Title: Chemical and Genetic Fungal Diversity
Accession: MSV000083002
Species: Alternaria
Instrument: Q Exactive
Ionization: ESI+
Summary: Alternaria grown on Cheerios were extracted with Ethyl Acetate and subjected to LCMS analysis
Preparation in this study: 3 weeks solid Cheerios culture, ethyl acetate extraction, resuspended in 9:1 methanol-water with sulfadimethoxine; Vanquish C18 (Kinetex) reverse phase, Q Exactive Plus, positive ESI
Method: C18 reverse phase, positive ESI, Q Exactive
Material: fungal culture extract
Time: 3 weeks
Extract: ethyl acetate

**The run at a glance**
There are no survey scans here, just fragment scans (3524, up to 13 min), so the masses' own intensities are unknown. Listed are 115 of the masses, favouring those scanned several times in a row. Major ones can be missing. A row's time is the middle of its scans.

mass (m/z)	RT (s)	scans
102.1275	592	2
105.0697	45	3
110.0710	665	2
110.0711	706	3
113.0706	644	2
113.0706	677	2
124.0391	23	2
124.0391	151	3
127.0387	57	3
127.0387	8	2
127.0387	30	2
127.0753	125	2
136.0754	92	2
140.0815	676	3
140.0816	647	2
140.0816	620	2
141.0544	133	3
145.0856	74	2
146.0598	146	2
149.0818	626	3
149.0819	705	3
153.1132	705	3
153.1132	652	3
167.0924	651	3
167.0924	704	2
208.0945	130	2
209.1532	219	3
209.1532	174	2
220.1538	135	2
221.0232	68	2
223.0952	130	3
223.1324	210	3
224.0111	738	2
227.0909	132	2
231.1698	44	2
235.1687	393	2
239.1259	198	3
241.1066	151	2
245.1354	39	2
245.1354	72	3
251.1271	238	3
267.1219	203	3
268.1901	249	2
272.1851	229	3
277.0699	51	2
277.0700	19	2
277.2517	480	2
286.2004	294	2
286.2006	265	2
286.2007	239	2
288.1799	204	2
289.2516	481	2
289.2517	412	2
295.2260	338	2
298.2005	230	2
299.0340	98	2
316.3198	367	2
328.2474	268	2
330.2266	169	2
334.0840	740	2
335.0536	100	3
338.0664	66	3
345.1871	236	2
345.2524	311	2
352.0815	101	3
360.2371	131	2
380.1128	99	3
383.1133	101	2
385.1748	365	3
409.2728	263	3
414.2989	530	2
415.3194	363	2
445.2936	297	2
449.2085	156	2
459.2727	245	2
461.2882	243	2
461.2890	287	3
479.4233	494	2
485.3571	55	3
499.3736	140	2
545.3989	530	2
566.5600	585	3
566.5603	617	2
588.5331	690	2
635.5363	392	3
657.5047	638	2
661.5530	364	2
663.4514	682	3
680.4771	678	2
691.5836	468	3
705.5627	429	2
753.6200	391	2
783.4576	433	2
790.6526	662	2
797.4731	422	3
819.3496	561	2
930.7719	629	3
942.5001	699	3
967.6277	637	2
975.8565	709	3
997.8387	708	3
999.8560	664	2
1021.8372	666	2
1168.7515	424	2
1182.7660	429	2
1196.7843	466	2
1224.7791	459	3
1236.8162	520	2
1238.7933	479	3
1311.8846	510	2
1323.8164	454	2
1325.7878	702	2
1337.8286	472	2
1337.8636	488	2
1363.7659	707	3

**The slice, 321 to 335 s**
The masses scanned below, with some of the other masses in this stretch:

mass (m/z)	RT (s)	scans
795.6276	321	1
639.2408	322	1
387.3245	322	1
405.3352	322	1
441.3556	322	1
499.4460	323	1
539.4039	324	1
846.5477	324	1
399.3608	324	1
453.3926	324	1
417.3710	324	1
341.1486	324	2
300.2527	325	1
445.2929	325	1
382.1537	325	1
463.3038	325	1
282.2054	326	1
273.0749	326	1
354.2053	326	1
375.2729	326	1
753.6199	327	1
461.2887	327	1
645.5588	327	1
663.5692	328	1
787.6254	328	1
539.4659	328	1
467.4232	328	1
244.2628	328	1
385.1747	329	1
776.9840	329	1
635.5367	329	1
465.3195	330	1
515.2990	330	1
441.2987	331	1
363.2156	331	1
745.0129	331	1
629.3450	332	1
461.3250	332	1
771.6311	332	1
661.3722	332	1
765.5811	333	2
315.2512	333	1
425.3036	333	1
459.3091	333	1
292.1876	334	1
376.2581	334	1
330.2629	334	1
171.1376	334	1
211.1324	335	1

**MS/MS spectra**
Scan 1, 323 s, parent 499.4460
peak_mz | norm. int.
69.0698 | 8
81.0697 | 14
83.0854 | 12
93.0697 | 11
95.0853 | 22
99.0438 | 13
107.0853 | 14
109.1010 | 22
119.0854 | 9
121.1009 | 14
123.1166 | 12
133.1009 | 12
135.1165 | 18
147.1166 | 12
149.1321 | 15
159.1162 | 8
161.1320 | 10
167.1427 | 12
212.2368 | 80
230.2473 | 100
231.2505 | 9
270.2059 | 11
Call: Ranked ion formulas (unconfirmed): C29H59N2O4+, score 0.59. Assuming C29H59N2O4+: fragments: 270.2059 C15H28NO3+, 230.2473 C14H32NO+, 212.2368 C14H30N+, 167.1427 C11H19O+, 161.1320 C12H17+, 159.1162 C12H15+, 149.1321 C11H17+, 147.1166 C11H15+, 135.1165 C10H15+, 133.1009 C10H13+, 119.0854 C9H11+, 109.1010 C8H13+, 107.0853 C8H11+, 99.0438 C5H7O2+, 95.0853 C7H11+, 93.0697 C7H9+, 83.0854 C6H11+, 81.0697 C6H9+, 69.0698 C5H9+. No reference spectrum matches.

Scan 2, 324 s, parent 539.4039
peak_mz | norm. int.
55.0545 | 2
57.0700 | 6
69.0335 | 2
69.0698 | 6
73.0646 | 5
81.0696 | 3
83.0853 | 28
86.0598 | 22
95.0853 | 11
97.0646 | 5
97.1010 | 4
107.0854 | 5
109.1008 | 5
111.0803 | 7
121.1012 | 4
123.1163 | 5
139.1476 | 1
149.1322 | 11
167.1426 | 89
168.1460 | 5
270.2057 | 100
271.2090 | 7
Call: The ion is C30H55N2O6+.
Peaks:
270.2057: C15H28NO3+
167.1426: C11H19O+
149.1322: C11H17+
111.0803: C7H11O+
109.1008: C8H13+
107.0854: C8H11+
97.1010: C7H13+
97.0646: C6H9O+
95.0853: C7H11+
86.0598: C4H8NO+
83.0853: C6H11+
73.0646: C4H9O+
69.0698: C5H9+
57.0700: C4H9+

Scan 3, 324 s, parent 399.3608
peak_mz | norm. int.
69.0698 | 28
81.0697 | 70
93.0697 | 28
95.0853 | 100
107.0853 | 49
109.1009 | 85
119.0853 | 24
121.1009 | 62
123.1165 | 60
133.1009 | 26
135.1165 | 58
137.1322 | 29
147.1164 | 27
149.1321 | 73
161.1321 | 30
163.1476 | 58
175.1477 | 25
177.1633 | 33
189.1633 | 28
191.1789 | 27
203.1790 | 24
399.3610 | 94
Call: Level 3: related to the [M+H-H2O]+ ion of Allobetulin, CC1(C)CCC23CCC4(C)C(CCC5C6(C)CCC(O)C(C)(C)C6CCC54C)C2C1OC3, with -C2H2 (-26.0157 Da). Ion formula C28H47O+.
Peaks:
399.3610: C28H47O+ (precursor)
203.1790: C15H23+ (C13H24O lost)
191.1789: C14H23+
189.1633: C14H21+
177.1633: C13H21+
175.1477: C13H19+
163.1476: C12H19+
161.1321: C12H17+
149.1321: C11H17+
147.1164: C11H15+
137.1322: C10H17+
135.1165: C10H15+
133.1009: C10H13+
119.0853: C9H11+
109.1009: C8H13+
107.0853: C8H11+
95.0853: C7H11+
93.0697: C7H9+
81.0697: C6H9+
69.0698: C5H9+

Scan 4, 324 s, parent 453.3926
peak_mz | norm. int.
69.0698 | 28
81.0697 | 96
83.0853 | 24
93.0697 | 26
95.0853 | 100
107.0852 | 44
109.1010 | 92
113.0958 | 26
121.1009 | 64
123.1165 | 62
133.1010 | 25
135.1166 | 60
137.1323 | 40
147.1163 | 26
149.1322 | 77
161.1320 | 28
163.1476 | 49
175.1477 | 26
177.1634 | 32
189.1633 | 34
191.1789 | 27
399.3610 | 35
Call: Likely formula C28H52O4 ([M+H]+, ion C28H53O4+). Likely class: Prenol lipids.
Peaks:
399.3610: C28H47O+ (3 H2O lost)
191.1789: C14H23+
189.1633: C14H21+
177.1634: C13H21+
175.1477: C13H19+
163.1476: C12H19+
161.1320: C12H17+
149.1322: C11H17+
147.1163: C11H15+
137.1323: C10H17+
135.1166: C10H15+
133.1010: C10H13+
113.0958: C7H13O+
109.1010: C8H13+
107.0852: C8H11+
95.0853: C7H11+
93.0697: C7H9+
83.0853: C6H11+
81.0697: C6H9+
69.0698: C5H9+

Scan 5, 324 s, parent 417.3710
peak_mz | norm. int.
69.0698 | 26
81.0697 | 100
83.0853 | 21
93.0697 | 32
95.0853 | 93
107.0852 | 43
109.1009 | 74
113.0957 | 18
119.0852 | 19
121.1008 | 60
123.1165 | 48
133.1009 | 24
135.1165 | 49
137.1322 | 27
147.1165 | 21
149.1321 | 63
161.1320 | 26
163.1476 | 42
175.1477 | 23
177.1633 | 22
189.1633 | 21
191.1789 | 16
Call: Comes out with scan 4, and together they fit one molecule, C28H52O4, as [M+H]+ there and [M+H-2H2O]+ here. That would make the ion C28H49O2+.
Peaks:
191.1789: C14H23+
189.1633: C14H21+
177.1633: C13H21+
175.1477: C13H19+
163.1476: C12H19+
161.1320: C12H17+
149.1321: C11H17+
147.1165: C11H15+
137.1322: C10H17+
135.1165: C10H15+
133.1009: C10H13+
119.0852: C9H11+
109.1009: C8H13+
107.0852: C8H11+
95.0853: C7H11+
93.0697: C7H9+
83.0853: C6H11+
81.0697: C6H9+
69.0698: C5H9+

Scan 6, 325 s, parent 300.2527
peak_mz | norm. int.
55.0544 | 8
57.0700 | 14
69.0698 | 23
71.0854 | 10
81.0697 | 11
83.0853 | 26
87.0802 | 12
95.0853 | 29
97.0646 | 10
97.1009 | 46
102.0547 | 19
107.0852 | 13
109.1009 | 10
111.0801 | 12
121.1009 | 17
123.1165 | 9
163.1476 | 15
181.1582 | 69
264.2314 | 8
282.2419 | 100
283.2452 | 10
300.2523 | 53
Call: The ion is C17H34NO3+.
Peaks:
300.2523: C17H34NO3+ (precursor)
282.2419: C17H32NO2+ (H2O lost)
264.2314: C17H30NO+ (2 H2O lost)
181.1582: C12H21O+ (C5H13NO2 lost)
163.1476: C12H19+
111.0801: C7H11O+ (C10H23NO2 lost)
109.1009: C8H13+ (C9H21NO3 lost)
107.0852: C8H11+
102.0547: C4H8NO2+ (C13H26O lost)
97.1009: C7H13+
97.0646: C6H9O+
95.0853: C7H11+
87.0802: C5H11O+
83.0853: C6H11+
81.0697: C6H9+
71.0854: C5H11+
69.0698: C5H9+
57.0700: C4H9+
55.0544: C4H7+

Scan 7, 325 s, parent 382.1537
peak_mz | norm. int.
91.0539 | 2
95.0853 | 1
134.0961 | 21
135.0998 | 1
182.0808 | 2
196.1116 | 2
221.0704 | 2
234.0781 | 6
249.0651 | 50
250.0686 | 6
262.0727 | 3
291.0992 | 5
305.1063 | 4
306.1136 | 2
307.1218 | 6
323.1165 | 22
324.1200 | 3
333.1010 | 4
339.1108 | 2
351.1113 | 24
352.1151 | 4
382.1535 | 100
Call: Tentative: Benzomalvin-A (C24H19N3O2, [M+H]+), CN1C(=O)c2ccccc2-n2c(nc3ccccc3c2=O)C1Cc1ccccc1, or a close isomer. Belongs to Organoheterocyclic compounds / Pyrimidodiazepines.
Peaks:
382.1535: C24H20N3O2+ (precursor)
351.1113: C23H15N2O2+ (CH5N lost)
333.1010: C23H13N2O+
323.1165: C22H15N2O+ (C2H5NO lost)
307.1218: C22H15N2+ (C2H5NO2 lost)
305.1063: C22H13N2+ (C2H7NO2 lost)
249.0651: C15H9N2O2+ (C9H11N lost)
234.0781: C15H10N2O+•
221.0704: C14H9N2O+ (C10H11NO lost)
134.0961: C9H12N+

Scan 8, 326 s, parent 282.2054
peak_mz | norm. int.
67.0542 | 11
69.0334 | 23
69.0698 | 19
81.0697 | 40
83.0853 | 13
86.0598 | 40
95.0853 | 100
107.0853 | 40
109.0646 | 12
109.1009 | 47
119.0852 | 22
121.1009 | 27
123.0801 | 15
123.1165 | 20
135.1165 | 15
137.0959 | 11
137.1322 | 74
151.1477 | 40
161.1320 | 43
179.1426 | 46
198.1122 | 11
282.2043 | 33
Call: The ion is C16H28NO3+.
Peaks:
282.2043: C16H28NO3+ (precursor)
198.1122: C10H16NO3+ (C6H12 lost)
179.1426: C12H19O+ (C4H9NO2 lost)
161.1320: C12H17+ (C4H11NO3 lost)
151.1477: C11H19+ (C5H9NO3 lost)
137.1322: C10H17+ (C6H11NO3 lost)
137.0959: C9H13O+ (C7H15NO2 lost)
135.1165: C10H15+ (C6H13NO3 lost)
123.0801: C8H11O+ (C8H17NO2 lost)
119.0852: C9H11+ (C7H17NO3 lost)
109.1009: C8H13+ (C8H15NO3 lost)
109.0646: C7H9O+ (C9H19NO2 lost)
107.0853: C8H11+ (C8H17NO3 lost)
95.0853: C7H11+ (C9H17NO3 lost)
86.0598: C4H8NO+ (C12H20O2 lost)
83.0853: C6H11+ (C10H17NO3 lost)
81.0697: C6H9+
69.0698: C5H9+
69.0334: C4H5O+
67.0542: C5H7+

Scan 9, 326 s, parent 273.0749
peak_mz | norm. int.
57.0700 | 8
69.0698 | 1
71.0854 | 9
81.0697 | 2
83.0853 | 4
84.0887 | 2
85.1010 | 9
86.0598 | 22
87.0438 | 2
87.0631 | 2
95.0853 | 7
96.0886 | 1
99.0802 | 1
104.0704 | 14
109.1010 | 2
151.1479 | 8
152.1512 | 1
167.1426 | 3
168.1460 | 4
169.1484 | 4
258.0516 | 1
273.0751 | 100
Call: Likely formula C15H12O5 ([M+H]+, ion C15H13O5+).

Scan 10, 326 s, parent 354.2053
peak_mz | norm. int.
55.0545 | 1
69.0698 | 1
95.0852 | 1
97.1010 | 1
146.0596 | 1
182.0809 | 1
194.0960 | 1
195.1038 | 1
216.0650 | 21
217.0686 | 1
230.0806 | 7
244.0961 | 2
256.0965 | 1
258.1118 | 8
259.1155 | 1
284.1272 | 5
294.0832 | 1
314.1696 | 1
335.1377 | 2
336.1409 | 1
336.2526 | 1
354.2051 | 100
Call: Level 3: C22H27NO3 | [M+H]+ | CC1CC(C)C2c3c(c(-c4ccc(O)cc4)c[nH]c3=O)OC(C)C2(C)C1 or isomer. Compound class: Organoheterocyclic compounds > Pyranopyridines.
Peaks:
354.2051: C22H28NO3+ (precursor)
284.1272: C17H18NO3+ (C5H10 lost)
258.1118: C15H16NO3+ (C7H12 lost)
244.0961: C14H14NO3+ (C8H14 lost)
230.0806: C13H12NO3+ (C9H16 lost)
216.0650: C12H10NO3+ (C10H18 lost)

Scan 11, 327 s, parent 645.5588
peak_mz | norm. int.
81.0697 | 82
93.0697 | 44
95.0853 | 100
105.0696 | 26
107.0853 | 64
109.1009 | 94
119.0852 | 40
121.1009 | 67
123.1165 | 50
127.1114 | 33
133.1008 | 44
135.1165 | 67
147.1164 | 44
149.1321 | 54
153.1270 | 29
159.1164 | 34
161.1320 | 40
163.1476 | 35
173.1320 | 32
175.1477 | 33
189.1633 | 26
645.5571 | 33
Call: Level 4: C45H73O2+.
Peaks:
645.5571: C45H73O2+ (precursor)
189.1633: C14H21+
175.1477: C13H19+
173.1320: C13H17+
163.1476: C12H19+
161.1320: C12H17+
159.1164: C12H15+
153.1270: C10H17O+
149.1321: C11H17+
147.1164: C11H15+
135.1165: C10H15+
133.1008: C10H13+
127.1114: C8H15O+
119.0852: C9H11+
109.1009: C8H13+
107.0853: C8H11+
105.0696: C8H9+
95.0853: C7H11+
93.0697: C7H9+
81.0697: C6H9+

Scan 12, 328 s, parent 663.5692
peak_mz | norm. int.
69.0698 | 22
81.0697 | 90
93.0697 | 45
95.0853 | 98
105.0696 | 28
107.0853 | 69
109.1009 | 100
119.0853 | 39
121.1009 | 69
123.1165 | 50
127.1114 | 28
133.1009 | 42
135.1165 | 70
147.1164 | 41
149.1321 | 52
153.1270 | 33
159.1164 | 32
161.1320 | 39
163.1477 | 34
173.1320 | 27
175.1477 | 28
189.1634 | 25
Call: Ion formula probably C45H75O3+.
Peaks:
189.1634: C14H21+
175.1477: C13H19+
173.1320: C13H17+
163.1477: C12H19+
161.1320: C12H17+
159.1164: C12H15+
153.1270: C10H17O+
149.1321: C11H17+
147.1164: C11H15+
135.1165: C10H15+
133.1009: C10H13+
127.1114: C8H15O+
119.0853: C9H11+
109.1009: C8H13+
107.0853: C8H11+
105.0696: C8H9+
95.0853: C7H11+
93.0697: C7H9+
81.0697: C6H9+
69.0698: C5H9+

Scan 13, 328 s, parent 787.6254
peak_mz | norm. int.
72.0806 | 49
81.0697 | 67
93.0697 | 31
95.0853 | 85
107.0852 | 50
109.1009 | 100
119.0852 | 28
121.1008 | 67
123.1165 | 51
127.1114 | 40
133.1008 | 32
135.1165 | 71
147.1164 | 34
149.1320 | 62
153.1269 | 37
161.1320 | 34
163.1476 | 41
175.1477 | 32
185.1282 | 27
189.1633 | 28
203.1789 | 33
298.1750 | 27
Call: Low-mass fragments fit 163.1476 C12H19+, 161.1320 C12H17+, 153.1269 C10H17O+, 149.1320 C11H17+, 147.1164 C11H15+, 135.1165 C10H15+, 133.1008 C10H13+, 127.1114 C8H15O+, 119.0852 C9H11+, 109.1009 C8H13+, 107.0852 C8H11+, 95.0853 C7H11+, 93.0697 C7H9+, 81.0697 C6H9+, 72.0806 C4H10N+. Formula: undetermined. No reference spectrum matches.

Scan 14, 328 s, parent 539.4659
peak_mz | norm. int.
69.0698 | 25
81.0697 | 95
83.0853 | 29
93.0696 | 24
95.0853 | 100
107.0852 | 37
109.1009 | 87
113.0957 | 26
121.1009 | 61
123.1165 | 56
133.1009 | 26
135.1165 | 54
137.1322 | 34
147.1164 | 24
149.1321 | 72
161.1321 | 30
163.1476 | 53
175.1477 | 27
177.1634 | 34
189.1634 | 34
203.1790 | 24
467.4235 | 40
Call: Ranked ion formulas (unconfirmed): C33H63O5+, score 0.90. The first would be C33H62O5 as [M+H]+. Assuming C33H63O5+: assigned product ions: 467.4235 C33H55O+, 203.1790 C15H23+, 189.1634 C14H21+, 177.1634 C13H21+, 175.1477 C13H19+, 163.1476 C12H19+, 161.1321 C12H17+, 149.1321 C11H17+, 147.1164 C11H15+, 137.1322 C10H17+, 135.1165 C10H15+, 133.1009 C10H13+, 113.0957 C7H13O+, 109.1009 C8H13+, 107.0852 C8H11+, 95.0853 C7H11+, 93.0696 C7H9+, 83.0853 C6H11+, 81.0697 C6H9+, 69.0698 C5H9+. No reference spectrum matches.

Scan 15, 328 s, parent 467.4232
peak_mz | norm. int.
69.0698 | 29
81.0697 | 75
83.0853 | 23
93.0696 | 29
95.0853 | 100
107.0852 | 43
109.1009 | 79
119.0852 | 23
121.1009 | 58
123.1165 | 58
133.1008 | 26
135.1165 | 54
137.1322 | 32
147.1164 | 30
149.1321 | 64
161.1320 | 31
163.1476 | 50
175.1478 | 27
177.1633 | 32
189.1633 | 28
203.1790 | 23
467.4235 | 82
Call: The ion is C33H55O+. Likely class: Prenol lipids.
Peaks:
467.4235: C33H55O+ (precursor)
203.1790: C15H23+
189.1633: C14H21+
177.1633: C13H21+
175.1478: C13H19+
163.1476: C12H19+
161.1320: C12H17+
149.1321: C11H17+
147.1164: C11H15+
137.1322: C10H17+
135.1165: C10H15+
133.1008: C10H13+
119.0852: C9H11+
109.1009: C8H13+
107.0852: C8H11+
95.0853: C7H11+
93.0696: C7H9+
83.0853: C6H11+
81.0697: C6H9+
69.0698: C5H9+

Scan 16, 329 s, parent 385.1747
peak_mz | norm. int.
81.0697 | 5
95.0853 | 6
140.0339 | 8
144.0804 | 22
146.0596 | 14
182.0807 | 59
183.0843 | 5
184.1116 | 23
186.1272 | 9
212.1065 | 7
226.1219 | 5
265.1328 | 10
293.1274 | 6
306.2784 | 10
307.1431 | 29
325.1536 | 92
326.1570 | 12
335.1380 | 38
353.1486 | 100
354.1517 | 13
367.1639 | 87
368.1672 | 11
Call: Likely formula C21H24N2O5 ([M+H]+, ion C21H25N2O5+).
Peaks:
367.1639: C21H23N2O4+ (H2O lost)
353.1486: C20H21N2O4+ (CH4O lost)
335.1380: C20H19N2O3+
325.1536: C19H21N2O3+ (C2H4O2 lost)
307.1431: C19H19N2O2+ (C2H6O3 lost)
293.1274: C18H17N2O2+ (C3H8O3 lost)
265.1328: C17H17N2O+ (C4H8O4 lost)
226.1219: C15H16NO+ (C6H9NO4 lost)
212.1065: C14H14NO+ (C7H11NO4 lost)
186.1272: C13H16N+ (C8H9NO5 lost)
184.1116: C13H14N+
182.0807: C9H12NO3+
146.0596: C9H8NO+
144.0804: C10H10N+
140.0339: C6H6NO3+
95.0853: C7H11+
81.0697: C6H9+

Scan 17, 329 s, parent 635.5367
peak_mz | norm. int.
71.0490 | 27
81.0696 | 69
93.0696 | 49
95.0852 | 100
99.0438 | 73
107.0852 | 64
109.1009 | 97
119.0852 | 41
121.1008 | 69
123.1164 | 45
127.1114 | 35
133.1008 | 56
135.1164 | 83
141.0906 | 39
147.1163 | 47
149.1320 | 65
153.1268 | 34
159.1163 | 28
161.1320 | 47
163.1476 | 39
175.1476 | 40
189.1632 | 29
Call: Ranked ion formulas (unconfirmed): C43H71O3+, score 0.79. The first would be C43H70O3 as [M+H]+. Assuming C43H71O3+: fragment formulas: 189.1632 C14H21+, 175.1476 C13H19+, 163.1476 C12H19+, 161.1320 C12H17+, 159.1163 C12H15+, 153.1268 C10H17O+, 149.1320 C11H17+, 147.1163 C11H15+, 141.0906 C8H13O2+, 135.1164 C10H15+, 133.1008 C10H13+, 127.1114 C8H15O+, 119.0852 C9H11+, 109.1009 C8H13+, 107.0852 C8H11+, 99.0438 C5H7O2+, 95.0852 C7H11+, 93.0696 C7H9+, 81.0696 C6H9+, 71.0490 C4H7O+. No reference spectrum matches.

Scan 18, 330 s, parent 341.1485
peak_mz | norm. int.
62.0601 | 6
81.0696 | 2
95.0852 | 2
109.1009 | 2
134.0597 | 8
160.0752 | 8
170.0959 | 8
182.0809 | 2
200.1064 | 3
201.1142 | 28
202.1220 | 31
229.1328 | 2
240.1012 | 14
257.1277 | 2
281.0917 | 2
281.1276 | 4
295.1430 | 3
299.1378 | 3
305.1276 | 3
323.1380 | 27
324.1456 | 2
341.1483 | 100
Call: The ion is C19H21N2O4+.
Peaks:
341.1483: C19H21N2O4+ (precursor)
323.1380: C19H19N2O3+ (H2O lost)
305.1276: C19H17N2O2+ (2 H2O lost)
299.1378: C17H19N2O3+ (C2H2O lost)
295.1430: C18H19N2O2+ (CH2O2 lost)
281.1276: C17H17N2O2+ (C2H4O2 lost)
281.0917: C16H13N2O3+ (C3H8O lost)
257.1277: C15H17N2O2+ (C4H4O2 lost)
240.1012: C15H14NO2+ (C4H7NO2 lost)
229.1328: C14H17N2O+ (C5H4O3 lost)
202.1220: C13H16NO+ (C6H5NO3 lost)
201.1142: C13H15NO+•
200.1064: C13H14NO+ (C6H7NO3 lost)
182.0809: C9H12NO3+ (C10H9NO lost)
170.0959: C12H12N+ (C7H9NO4 lost)
160.0752: C10H10NO+ (C9H11NO3 lost)
134.0597: C8H8NO+
109.1009: C8H13+
95.0852: C7H11+
81.0696: C6H9+
62.0601: C2H8NO+

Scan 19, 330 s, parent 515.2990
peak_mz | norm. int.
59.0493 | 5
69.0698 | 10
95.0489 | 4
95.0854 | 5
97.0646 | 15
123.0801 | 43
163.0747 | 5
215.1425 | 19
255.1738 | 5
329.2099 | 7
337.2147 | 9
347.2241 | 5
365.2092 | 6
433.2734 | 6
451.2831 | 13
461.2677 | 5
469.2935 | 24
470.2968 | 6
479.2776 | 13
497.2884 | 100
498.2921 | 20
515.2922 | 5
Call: The ion is C30H43O7+.
Peaks:
497.2884: C30H41O6+ (H2O lost)
479.2776: C30H39O5+ (2 H2O lost)
469.2935: C29H41O5+ (CH2O2 lost)
461.2677: C30H37O4+ (3 H2O lost)
451.2831: C29H39O4+ (CH2O2 + H2O lost)
433.2734: C29H37O3+
365.2092: C24H29O3+ (C6H14O4 lost)
337.2147: C23H29O2+ (C7H14O5 lost)
329.2099: C21H29O3+ (C9H14O4 lost)
255.1738: C18H23O+
215.1425: C15H19O+
163.0747: C10H11O2+
123.0801: C8H11O+
97.0646: C6H9O+
95.0854: C7H11+
69.0698: C5H9+
59.0493: C3H7O+

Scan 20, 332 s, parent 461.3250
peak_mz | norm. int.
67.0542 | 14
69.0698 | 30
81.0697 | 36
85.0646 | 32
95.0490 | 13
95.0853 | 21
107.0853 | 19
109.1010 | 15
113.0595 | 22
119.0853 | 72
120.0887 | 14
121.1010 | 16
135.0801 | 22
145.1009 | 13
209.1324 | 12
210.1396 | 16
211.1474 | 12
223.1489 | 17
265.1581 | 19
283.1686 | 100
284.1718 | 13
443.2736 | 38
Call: Ion formula probably C28H45O5+. A better scan would help confirm this.
Peaks:
211.1474: C16H19+
210.1396: C16H18+•
209.1324: C16H17+
145.1009: C11H13+
135.0801: C9H11O+
119.0853: C9H11+
113.0595: C6H9O2+
109.1010: C8H13+
107.0853: C8H11+
95.0853: C7H11+
95.0490: C6H7O+
85.0646: C5H9O+
81.0697: C6H9+
69.0698: C5H9+
67.0542: C5H7+

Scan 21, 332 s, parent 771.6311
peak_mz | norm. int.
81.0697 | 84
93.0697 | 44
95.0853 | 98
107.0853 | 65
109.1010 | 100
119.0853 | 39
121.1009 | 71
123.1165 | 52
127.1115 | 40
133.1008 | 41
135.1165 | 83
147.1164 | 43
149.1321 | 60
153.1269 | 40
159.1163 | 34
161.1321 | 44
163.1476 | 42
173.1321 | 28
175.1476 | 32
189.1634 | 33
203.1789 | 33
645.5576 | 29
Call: Low-mass fragments fit 173.1321 C13H17+, 163.1476 C12H19+, 161.1321 C12H17+, 159.1163 C12H15+, 153.1269 C10H17O+, 149.1321 C11H17+, 147.1164 C11H15+, 135.1165 C10H15+, 133.1008 C10H13+, 127.1115 C8H15O+, 119.0853 C9H11+, 109.1010 C8H13+, 107.0853 C8H11+, 95.0853 C7H11+, 93.0697 C7H9+, 81.0697 C6H9+. Formula: undetermined. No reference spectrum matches.

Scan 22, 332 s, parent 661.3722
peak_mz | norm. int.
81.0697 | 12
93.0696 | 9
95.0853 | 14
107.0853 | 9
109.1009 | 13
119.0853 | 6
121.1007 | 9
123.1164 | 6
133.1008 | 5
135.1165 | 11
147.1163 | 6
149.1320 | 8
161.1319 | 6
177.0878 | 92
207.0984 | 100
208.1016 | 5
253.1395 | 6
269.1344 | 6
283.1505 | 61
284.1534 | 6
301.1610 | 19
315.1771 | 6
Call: Low-mass fragments fit 161.1319 C12H17+, 149.1320 C11H17+, 147.1163 C11H15+, 135.1165 C10H15+, 133.1008 C10H13+, 119.0853 C9H11+, 109.1009 C8H13+, 107.0853 C8H11+, 95.0853 C7H11+, 93.0696 C7H9+, 81.0697 C6H9+. Formula: undetermined. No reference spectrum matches.

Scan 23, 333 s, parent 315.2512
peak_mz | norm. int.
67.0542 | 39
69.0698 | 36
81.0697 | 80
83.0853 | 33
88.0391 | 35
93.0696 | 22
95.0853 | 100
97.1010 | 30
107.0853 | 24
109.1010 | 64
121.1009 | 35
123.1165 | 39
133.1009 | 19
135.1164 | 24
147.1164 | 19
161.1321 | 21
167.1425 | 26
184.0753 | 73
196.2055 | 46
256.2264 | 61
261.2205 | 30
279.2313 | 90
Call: Precursor loses 2 H2O to 279.2313, 3 H2O to 261.2205. Low-mass fragments fit 167.1425 C11H19O+, 109.1010 C8H13+, 107.0853 C8H11+, 97.1010 C7H13+, 95.0853 C7H11+, 93.0696 C7H9+, 88.0391 C3H6NO2+, 83.0853 C6H11+, 81.0697 C6H9+, 69.0698 C5H9+, 67.0542 C5H7+. Formula: undetermined. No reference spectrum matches.

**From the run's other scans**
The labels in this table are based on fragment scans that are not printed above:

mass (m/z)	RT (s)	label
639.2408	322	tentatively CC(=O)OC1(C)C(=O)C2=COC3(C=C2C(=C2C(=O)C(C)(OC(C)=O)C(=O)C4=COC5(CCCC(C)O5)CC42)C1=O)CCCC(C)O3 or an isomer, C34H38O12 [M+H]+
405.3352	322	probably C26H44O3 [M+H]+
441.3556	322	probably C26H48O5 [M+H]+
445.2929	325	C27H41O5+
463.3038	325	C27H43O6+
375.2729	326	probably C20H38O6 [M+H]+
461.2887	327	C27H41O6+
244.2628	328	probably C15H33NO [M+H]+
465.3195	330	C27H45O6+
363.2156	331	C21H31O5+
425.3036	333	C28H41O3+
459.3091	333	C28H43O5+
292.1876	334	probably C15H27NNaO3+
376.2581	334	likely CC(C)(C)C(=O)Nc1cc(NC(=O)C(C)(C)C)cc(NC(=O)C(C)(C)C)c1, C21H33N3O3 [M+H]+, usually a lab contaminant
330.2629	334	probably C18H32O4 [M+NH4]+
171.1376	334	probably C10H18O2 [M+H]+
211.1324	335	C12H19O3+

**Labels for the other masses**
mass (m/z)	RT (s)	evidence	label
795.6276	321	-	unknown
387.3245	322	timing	probably [M+H-H2O]+ of the molecule that gives 405.3352 (C26H44O3)
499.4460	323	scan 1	unknown
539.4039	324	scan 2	C30H55N2O6+
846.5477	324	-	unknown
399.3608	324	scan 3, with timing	probably [M+H-H2O]+ of the molecule that gives 417.3710 (C28H48O2)
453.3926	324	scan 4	probably C28H52O4 [M+H]+
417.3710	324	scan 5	probably C28H48O2 [M+H]+
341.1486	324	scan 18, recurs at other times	C19H21N2O4+ (perhaps background, or a peak's tail)
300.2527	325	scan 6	C17H34NO3+
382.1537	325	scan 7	tentatively Benzomalvin-A or an isomer, C24H19N3O2 [M+H]+
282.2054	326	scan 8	C16H28NO3+
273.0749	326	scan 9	probably C15H12O5 [M+H]+
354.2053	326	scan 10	tentatively CC1CC(C)C2c3c(c(-c4ccc(O)cc4)c[nH]c3=O)OC(C)C2(C)C1 or an isomer, C22H27NO3 [M+H]+
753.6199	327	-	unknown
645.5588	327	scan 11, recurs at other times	C45H73O2+ (perhaps background, or a peak's tail)
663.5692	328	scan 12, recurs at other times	tentatively C45H75O3+ (perhaps background, or a peak's tail)
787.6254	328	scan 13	unknown
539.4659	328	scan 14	unknown
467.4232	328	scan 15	C33H55O+
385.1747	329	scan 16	probably C21H24N2O5 [M+H]+
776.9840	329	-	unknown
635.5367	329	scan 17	unknown
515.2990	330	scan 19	C30H43O7+
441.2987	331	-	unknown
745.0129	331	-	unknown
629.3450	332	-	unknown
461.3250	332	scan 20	tentatively C28H45O5+
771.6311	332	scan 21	unknown
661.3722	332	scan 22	unknown
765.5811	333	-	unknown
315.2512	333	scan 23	unknown

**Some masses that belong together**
- At 322 s, 2 masses probably come from one molecule, C26H44O3: 405.3352 [M+H]+ and 387.3245 [M+H-H2O]+.
- At 324 s, 2 masses probably come from one molecule, C28H48O2: 417.3710 [M+H]+ and 399.3608 [M+H-H2O]+.